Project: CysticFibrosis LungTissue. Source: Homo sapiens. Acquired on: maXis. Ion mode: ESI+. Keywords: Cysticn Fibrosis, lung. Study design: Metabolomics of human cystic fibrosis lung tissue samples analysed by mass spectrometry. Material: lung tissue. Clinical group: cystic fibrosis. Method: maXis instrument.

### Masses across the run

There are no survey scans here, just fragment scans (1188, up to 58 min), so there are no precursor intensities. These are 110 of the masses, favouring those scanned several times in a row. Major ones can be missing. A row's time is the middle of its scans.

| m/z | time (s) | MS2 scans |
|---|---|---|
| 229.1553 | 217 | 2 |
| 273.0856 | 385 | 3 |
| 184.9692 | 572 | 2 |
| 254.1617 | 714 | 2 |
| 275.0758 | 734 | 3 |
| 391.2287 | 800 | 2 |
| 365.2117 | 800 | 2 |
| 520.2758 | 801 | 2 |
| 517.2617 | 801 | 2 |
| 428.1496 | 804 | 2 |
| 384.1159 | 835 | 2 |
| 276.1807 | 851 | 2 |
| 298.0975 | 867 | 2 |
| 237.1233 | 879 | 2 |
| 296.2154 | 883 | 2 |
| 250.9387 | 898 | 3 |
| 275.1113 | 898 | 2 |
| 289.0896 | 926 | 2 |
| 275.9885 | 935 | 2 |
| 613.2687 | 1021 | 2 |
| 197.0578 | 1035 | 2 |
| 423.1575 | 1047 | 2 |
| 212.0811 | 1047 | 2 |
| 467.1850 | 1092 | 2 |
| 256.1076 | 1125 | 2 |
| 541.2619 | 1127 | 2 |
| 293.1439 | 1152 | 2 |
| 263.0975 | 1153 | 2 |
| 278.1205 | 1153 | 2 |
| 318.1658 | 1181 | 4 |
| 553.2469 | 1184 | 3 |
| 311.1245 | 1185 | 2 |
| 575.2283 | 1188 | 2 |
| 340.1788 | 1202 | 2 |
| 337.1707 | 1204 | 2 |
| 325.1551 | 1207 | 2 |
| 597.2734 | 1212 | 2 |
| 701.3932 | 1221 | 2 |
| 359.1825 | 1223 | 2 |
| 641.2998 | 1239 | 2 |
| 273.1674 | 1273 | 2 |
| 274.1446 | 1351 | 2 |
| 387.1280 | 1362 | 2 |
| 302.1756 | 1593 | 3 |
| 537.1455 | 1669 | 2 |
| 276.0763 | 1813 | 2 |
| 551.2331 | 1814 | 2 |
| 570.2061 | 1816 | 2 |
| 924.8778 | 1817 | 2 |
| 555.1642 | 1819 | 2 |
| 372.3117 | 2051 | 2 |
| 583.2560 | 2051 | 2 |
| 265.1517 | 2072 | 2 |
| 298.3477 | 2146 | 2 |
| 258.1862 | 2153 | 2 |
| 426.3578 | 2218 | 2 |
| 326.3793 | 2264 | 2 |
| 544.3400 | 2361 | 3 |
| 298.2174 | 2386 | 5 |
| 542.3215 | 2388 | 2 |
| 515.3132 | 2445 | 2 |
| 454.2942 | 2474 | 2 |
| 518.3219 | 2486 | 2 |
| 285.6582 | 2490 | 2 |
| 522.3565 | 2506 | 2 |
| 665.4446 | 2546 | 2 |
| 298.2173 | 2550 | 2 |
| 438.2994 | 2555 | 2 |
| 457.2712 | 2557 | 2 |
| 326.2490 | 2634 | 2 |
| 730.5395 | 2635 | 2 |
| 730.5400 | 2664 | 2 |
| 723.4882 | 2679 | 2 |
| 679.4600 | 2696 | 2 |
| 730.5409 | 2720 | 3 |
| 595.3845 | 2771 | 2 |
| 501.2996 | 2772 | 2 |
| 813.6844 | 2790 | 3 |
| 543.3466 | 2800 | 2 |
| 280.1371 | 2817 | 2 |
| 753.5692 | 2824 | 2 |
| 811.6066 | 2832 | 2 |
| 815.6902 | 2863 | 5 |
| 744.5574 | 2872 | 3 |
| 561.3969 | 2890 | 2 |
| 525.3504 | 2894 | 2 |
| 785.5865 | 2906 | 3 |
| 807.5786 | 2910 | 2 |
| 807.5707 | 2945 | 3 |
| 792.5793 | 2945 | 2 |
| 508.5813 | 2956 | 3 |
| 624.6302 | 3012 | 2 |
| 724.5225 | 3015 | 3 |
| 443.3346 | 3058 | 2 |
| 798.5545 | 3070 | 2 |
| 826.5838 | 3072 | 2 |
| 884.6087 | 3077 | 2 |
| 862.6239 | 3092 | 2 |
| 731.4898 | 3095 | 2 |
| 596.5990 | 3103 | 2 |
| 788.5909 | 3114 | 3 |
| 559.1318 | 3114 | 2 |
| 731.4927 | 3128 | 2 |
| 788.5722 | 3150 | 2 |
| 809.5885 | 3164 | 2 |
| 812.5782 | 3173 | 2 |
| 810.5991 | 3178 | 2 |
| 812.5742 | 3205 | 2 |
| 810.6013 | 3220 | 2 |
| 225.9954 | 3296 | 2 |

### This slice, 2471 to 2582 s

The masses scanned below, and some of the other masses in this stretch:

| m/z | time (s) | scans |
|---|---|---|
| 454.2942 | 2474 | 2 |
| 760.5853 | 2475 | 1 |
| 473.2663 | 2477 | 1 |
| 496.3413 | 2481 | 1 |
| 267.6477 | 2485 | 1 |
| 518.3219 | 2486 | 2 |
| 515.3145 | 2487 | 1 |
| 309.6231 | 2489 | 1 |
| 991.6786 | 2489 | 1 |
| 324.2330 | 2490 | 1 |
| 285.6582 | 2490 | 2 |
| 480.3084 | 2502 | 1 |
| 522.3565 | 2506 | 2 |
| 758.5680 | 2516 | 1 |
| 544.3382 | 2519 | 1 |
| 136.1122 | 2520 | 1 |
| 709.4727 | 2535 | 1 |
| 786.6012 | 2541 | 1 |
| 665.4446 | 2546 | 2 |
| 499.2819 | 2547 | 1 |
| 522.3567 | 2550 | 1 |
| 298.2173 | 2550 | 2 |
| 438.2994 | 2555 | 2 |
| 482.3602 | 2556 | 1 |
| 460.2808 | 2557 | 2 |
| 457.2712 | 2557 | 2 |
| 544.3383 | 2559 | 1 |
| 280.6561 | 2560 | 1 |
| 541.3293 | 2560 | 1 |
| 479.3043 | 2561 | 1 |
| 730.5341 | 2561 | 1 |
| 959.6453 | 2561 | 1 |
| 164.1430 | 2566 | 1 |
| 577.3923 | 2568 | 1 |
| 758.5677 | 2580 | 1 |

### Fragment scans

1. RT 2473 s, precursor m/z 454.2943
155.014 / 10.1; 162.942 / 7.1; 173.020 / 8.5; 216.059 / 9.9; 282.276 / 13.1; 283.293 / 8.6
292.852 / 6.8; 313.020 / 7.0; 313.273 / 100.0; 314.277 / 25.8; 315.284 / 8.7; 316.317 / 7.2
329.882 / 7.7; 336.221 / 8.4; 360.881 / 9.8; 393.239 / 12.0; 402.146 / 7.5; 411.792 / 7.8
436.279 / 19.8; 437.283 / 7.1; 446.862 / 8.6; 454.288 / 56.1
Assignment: Probably LPE 16:0, C21H44NO7P, as [M+H]+.
Assigned peaks:
173.020 C3H10O6P+
282.276 C18H36NO+
313.273 C19H37O3+
393.239 C19H38O6P+
436.279 C21H43NO6P+

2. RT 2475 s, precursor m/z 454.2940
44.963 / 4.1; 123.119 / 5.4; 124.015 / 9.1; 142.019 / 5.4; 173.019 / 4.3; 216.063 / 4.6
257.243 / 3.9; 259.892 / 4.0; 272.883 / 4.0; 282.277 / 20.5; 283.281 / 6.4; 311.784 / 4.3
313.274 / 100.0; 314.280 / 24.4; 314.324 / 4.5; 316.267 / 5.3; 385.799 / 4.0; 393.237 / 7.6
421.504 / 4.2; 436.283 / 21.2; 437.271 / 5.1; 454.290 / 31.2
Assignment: A weak lead: LPE 16:0, C21H44NO7P, [M+H]+.
Assigned peaks:
124.015 C2H7NO3P+
173.019 C3H10O6P+
216.063 C5H15NO6P+
282.277 C18H36NO+
313.274 C19H37O3+
393.237 C19H38O6P+
436.283 C21H43NO6P+
437.271 C21H42O7P+
454.290 C21H45NO7P+ (precursor)

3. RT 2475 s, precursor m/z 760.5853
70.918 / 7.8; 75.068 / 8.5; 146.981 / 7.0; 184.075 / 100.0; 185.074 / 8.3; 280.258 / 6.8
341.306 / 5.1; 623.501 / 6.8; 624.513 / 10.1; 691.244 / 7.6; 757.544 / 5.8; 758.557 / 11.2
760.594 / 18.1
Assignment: Likely formula C42H82NO8P ([M+H]+, ion C42H83NO8P+). Likely class: Glycerophospholipids.
Assigned peaks:
341.306 C21H41O3+
624.513 C37H71NO4P+
760.594 C42H83NO8P+ (precursor)

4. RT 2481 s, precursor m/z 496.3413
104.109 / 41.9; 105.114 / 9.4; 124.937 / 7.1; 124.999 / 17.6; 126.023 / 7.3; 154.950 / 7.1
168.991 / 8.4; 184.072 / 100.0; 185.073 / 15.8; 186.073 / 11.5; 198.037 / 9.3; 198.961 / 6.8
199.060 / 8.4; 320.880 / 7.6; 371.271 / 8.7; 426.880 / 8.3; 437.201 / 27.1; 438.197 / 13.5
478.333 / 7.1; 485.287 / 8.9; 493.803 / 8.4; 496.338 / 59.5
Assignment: Ion formula C24H51NO7P+; adduct and structure open. Likely class: Glycerophospholipids.
Assigned peaks:
104.109 C5H14NO+
124.999 C2H6O4P+
168.991 C3H6O6P+
184.072 C5H15NO4P+
371.271 C21H40O3P+
478.333 C24H49NO6P+
496.338 C24H51NO7P+ (precursor)

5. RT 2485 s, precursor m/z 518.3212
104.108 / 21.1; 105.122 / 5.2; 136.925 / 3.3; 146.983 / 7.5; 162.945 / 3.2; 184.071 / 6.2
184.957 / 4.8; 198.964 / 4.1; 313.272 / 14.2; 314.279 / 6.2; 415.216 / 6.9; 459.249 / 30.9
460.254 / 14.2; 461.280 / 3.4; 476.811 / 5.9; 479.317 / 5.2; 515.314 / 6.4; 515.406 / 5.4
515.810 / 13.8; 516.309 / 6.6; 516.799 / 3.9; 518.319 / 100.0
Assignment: A weak lead: LPC 16:0, C24H50NO7P, [M+Na]+.
Assigned peaks:
104.108 C5H14NO+
313.272 C19H37O3+
459.249 C21H41NaO7P+
479.317 C24H48O7P+
518.319 C24H50NNaO7P+ (precursor)

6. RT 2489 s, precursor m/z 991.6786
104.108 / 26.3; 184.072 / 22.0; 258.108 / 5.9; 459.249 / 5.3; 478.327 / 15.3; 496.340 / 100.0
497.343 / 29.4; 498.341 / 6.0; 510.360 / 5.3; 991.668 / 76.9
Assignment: Elutes with scan 5, and the two masses fit one molecule, C24H50NO7P, as [M+Na]+ there and [2M+H]+ here. So this ion is probably C48H101N2O14P2+.
Assigned peaks:
104.108 C5H14NO+
184.072 C5H15NO4P+
258.108 C8H21NO6P+
991.668 C48H101N2O14P2+ (precursor)

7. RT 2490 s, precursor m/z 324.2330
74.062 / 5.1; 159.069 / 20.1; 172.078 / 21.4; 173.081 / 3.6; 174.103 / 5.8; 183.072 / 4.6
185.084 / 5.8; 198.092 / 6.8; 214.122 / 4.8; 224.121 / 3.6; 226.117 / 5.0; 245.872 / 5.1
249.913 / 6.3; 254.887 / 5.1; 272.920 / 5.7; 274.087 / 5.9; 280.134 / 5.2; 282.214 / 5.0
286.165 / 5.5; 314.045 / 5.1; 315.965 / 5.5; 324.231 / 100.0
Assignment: Best ion formula, uncertain: C22H30NO+.
Assigned peaks:
74.062 C3H8NO+
172.078 C11H10NO+
198.092 C13H12NO+
214.122 C14H16NO+
324.231 C22H30NO+ (precursor)

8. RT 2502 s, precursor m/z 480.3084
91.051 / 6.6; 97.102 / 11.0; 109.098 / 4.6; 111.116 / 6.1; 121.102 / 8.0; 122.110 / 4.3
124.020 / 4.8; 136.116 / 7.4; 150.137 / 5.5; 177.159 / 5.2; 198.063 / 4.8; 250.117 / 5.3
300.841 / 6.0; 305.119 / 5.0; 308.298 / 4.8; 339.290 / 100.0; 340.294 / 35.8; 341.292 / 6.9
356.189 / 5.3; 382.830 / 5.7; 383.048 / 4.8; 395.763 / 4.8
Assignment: Ion formula C23H47NO7P+; adduct and structure open. Likely class: Glycerophospholipids.
Assigned peaks:
97.102 C7H13+
111.116 C8H15+
121.102 C9H13+
308.298 C20H38NO+
339.290 C21H39O3+

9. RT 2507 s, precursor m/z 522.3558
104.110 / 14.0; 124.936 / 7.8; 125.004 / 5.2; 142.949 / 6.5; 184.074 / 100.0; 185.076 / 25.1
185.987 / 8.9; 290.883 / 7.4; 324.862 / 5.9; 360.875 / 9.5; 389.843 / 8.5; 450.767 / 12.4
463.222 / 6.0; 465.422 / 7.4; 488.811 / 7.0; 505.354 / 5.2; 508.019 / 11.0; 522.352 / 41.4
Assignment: Best ion formula, uncertain: C26H53NO7P+. A better scan would help confirm this.

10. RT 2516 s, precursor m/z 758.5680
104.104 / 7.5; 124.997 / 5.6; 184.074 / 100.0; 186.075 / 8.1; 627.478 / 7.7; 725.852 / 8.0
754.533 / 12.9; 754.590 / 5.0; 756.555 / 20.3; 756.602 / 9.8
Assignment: Likely formula C42H80NO8P ([M+H]+, ion C42H81NO8P+). Likely class: Glycerophospholipids.
Assigned peaks:
186.075 C8H12NO4+

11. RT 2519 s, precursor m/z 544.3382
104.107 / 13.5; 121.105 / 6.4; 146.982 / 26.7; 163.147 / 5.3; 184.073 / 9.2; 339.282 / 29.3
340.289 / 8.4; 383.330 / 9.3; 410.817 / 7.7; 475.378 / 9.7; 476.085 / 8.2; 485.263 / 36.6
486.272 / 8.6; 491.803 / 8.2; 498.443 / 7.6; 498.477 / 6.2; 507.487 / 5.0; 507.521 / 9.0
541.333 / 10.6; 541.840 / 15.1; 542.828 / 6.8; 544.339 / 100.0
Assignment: A weak lead: LPC 20:4, C28H50NO7P, [M+H]+.

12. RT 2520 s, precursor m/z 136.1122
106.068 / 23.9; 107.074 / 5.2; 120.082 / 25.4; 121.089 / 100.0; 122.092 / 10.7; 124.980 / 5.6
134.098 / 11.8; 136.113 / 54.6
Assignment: Ion formula C9H14N+; adduct and structure open. Likely class: Pyridines and derivatives.
Assigned peaks:
120.082 C8H10N+
136.113 C9H14N+ (precursor)

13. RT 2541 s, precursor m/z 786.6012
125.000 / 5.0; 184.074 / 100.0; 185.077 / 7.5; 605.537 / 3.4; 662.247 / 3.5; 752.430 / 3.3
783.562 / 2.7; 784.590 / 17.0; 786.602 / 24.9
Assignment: Ion formula C44H85NO8P+; adduct and structure open. Likely class: Glycerophospholipids.
Assigned peaks:
125.000 C2H6O4P+
184.074 C5H15NO4P+
786.602 C44H85NO8P+ (precursor)

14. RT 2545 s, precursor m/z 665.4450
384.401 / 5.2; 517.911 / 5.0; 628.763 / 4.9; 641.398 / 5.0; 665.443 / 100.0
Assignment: Best ion formula, uncertain: C39H58FN4O4+.

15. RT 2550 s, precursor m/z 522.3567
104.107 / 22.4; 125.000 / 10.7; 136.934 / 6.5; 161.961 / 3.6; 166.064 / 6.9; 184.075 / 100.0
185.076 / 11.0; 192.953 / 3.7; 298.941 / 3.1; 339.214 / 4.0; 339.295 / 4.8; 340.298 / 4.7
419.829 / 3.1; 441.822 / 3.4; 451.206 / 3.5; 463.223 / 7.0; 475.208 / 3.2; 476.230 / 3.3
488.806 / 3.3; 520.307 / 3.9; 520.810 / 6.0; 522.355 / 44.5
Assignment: Ion formula C26H53NO7P+; adduct and structure open. Likely class: Glycerophospholipids.
Assigned peaks:
104.107 C5H14NO+
125.000 C2H6O4P+
340.298 C24H38N+
522.355 C26H53NO7P+ (precursor)

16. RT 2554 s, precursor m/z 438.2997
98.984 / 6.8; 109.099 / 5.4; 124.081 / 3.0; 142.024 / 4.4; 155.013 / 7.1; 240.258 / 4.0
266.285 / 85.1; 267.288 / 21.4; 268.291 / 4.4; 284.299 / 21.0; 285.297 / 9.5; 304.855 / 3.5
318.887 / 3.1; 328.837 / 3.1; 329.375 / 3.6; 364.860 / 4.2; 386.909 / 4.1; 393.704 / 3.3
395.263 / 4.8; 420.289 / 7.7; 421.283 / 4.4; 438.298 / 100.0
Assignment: A weak lead: LPE O-16:1, C21H44NO6P, [M+H]+. Another ion of the same compound would help confirm this.
Assigned peaks:
98.984 H4O4P+
266.285 C18H36N+
420.289 C21H43NO5P+
438.298 C21H45NO6P+ (precursor)

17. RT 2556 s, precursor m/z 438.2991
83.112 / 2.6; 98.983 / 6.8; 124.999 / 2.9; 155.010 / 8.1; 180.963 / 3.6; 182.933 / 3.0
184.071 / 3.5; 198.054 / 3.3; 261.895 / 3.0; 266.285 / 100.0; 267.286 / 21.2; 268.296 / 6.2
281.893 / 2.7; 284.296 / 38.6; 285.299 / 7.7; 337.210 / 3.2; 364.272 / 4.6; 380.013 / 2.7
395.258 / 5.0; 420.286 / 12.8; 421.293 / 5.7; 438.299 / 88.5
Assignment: Likely formula C21H44NO6P ([M+H]+, ion C21H45NO6P+).
Assigned peaks:
98.983 H4O4P+
155.010 C3H8O5P+
266.285 C18H36N+
284.296 C18H38NO+
395.258 C19H40O6P+
420.286 C21H43NO5P+
438.299 C21H45NO6P+ (precursor)

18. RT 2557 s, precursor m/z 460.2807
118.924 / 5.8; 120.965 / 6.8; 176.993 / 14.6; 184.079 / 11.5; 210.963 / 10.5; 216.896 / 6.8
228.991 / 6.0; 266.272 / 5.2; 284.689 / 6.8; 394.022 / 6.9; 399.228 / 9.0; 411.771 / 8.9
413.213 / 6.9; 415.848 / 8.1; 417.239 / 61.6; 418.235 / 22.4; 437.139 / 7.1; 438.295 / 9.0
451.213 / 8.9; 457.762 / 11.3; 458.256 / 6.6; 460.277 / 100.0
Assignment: Appears at about the same time as scan 16, and together they fit one molecule, C21H44NO6P, as [M+H]+ there and [M+Na]+ here. Probably LPE O-16:1, C21H44NO6P, as [M+Na]+.

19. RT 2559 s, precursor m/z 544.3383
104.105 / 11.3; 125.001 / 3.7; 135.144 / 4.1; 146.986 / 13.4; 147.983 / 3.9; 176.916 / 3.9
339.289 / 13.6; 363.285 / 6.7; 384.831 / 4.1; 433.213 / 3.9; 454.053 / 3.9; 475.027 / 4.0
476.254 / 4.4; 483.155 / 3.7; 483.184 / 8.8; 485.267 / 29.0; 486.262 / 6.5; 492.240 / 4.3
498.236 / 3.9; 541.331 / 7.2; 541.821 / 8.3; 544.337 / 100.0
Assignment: A weak lead: LPC 20:4, C28H50NO7P, [M+H]+.

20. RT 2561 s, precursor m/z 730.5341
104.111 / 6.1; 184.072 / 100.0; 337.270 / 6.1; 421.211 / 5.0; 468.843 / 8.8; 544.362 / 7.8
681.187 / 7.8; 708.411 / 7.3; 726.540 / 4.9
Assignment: Likely formula C40H76NO8P ([M+H]+, ion C40H77NO8P+).
Assigned peaks:
184.072 C5H15NO4P+
337.270 C21H37O3+

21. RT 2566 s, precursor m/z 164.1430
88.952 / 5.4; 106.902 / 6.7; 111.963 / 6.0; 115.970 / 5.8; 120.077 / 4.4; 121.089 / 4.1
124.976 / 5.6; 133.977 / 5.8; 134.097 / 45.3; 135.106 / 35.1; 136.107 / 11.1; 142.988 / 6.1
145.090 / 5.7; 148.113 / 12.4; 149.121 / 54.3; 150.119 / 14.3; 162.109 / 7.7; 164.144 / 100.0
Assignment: Likely formula C11H17N ([M+H]+, ion C11H18N+). A better scan would help confirm this.
Structure candidates, most likely first:
ethyl-dimethyl-(3-methylphenyl)azanium, CC[N+](C)(C)c1cccc(C)c1 as [M]+: 0.11
2-butan-2-yl-4,5-dimethylpyridine, CCC(C)c1cc(C)c(C)cn1 as [M+H]+: 0.03
something else: 0.86
Assigned peaks:
134.097 C9H12N+
148.113 C10H14N+
164.144 C11H18N+ (precursor)

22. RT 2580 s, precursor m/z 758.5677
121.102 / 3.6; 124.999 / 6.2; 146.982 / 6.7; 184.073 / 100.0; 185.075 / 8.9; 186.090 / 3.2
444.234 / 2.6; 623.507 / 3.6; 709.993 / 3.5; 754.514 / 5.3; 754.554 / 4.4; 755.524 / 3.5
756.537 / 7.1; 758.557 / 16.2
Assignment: Probably PC 34:2, C42H80NO8P, as [M+H]+. A better scan would help confirm this.
Assigned peaks:
124.999 C2H6O4P+
146.982 C4H4O4P+
184.073 C5H15NO4P+

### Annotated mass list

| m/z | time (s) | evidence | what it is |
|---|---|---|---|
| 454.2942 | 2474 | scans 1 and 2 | likely LPE 16:0, C21H44NO7P [M+H]+ |
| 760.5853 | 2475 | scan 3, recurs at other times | probably C42H82NO8P [M+H]+ (perhaps background, or a peak's tail) |
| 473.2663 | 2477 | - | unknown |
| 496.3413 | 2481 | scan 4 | C24H51NO7P+ |
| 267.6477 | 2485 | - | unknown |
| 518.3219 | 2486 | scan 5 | tentatively LPC 16:0, C24H50NO7P [M+Na]+ |
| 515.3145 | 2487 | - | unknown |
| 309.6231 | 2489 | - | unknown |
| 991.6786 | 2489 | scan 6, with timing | probably [2M+H]+ of the molecule that gives 518.3219 (tentatively LPC 16:0) |
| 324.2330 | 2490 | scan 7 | tentatively C22H30NO+ |
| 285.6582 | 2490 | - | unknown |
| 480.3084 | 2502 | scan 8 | C23H47NO7P+ |
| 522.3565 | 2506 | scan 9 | tentatively C26H53NO7P+ |
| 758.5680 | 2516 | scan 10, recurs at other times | probably C42H80NO8P [M+H]+ (perhaps background, or a peak's tail) |
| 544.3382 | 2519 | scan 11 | tentatively LPC 20:4, C28H50NO7P [M+H]+ |
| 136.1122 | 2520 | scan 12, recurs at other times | C9H14N+ (perhaps background, or a peak's tail) |
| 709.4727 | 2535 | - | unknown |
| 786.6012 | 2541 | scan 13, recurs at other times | C44H85NO8P+ (perhaps background, or a peak's tail) |
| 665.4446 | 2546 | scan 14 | tentatively C39H58FN4O4+ |
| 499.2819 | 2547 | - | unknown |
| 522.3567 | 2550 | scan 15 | C26H53NO7P+ |
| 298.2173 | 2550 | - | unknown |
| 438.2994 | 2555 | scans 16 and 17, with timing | probably [M+H]+ of the molecule that gives 460.2808 (likely LPE O-16:1) |
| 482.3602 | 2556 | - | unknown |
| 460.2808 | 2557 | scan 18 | likely LPE O-16:1, C21H44NO6P [M+Na]+ |
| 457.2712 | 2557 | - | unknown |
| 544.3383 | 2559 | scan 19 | tentatively LPC 20:4, C28H50NO7P [M+H]+ |
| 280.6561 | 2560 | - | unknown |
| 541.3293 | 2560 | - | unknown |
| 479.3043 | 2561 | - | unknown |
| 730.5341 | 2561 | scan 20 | probably C40H76NO8P [M+H]+ |
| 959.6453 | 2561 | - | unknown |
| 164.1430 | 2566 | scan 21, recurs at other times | probably C11H17N [M+H]+ (perhaps background, or a peak's tail) |
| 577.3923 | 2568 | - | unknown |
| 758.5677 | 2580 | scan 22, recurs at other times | likely PC 34:2, C42H80NO8P [M+H]+ (perhaps background, or a peak's tail) |

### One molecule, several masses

- At 2486 s, 2 masses probably come from one molecule, tentatively LPC 16:0 (C24H50NO7P): 518.3219 [M+Na]+ and 991.6786 [2M+H]+.
- At 2557 s, 2 masses probably come from one molecule, likely LPE O-16:1 (C21H44NO6P): 460.2808 [M+Na]+ and 438.2994 [M+H]+.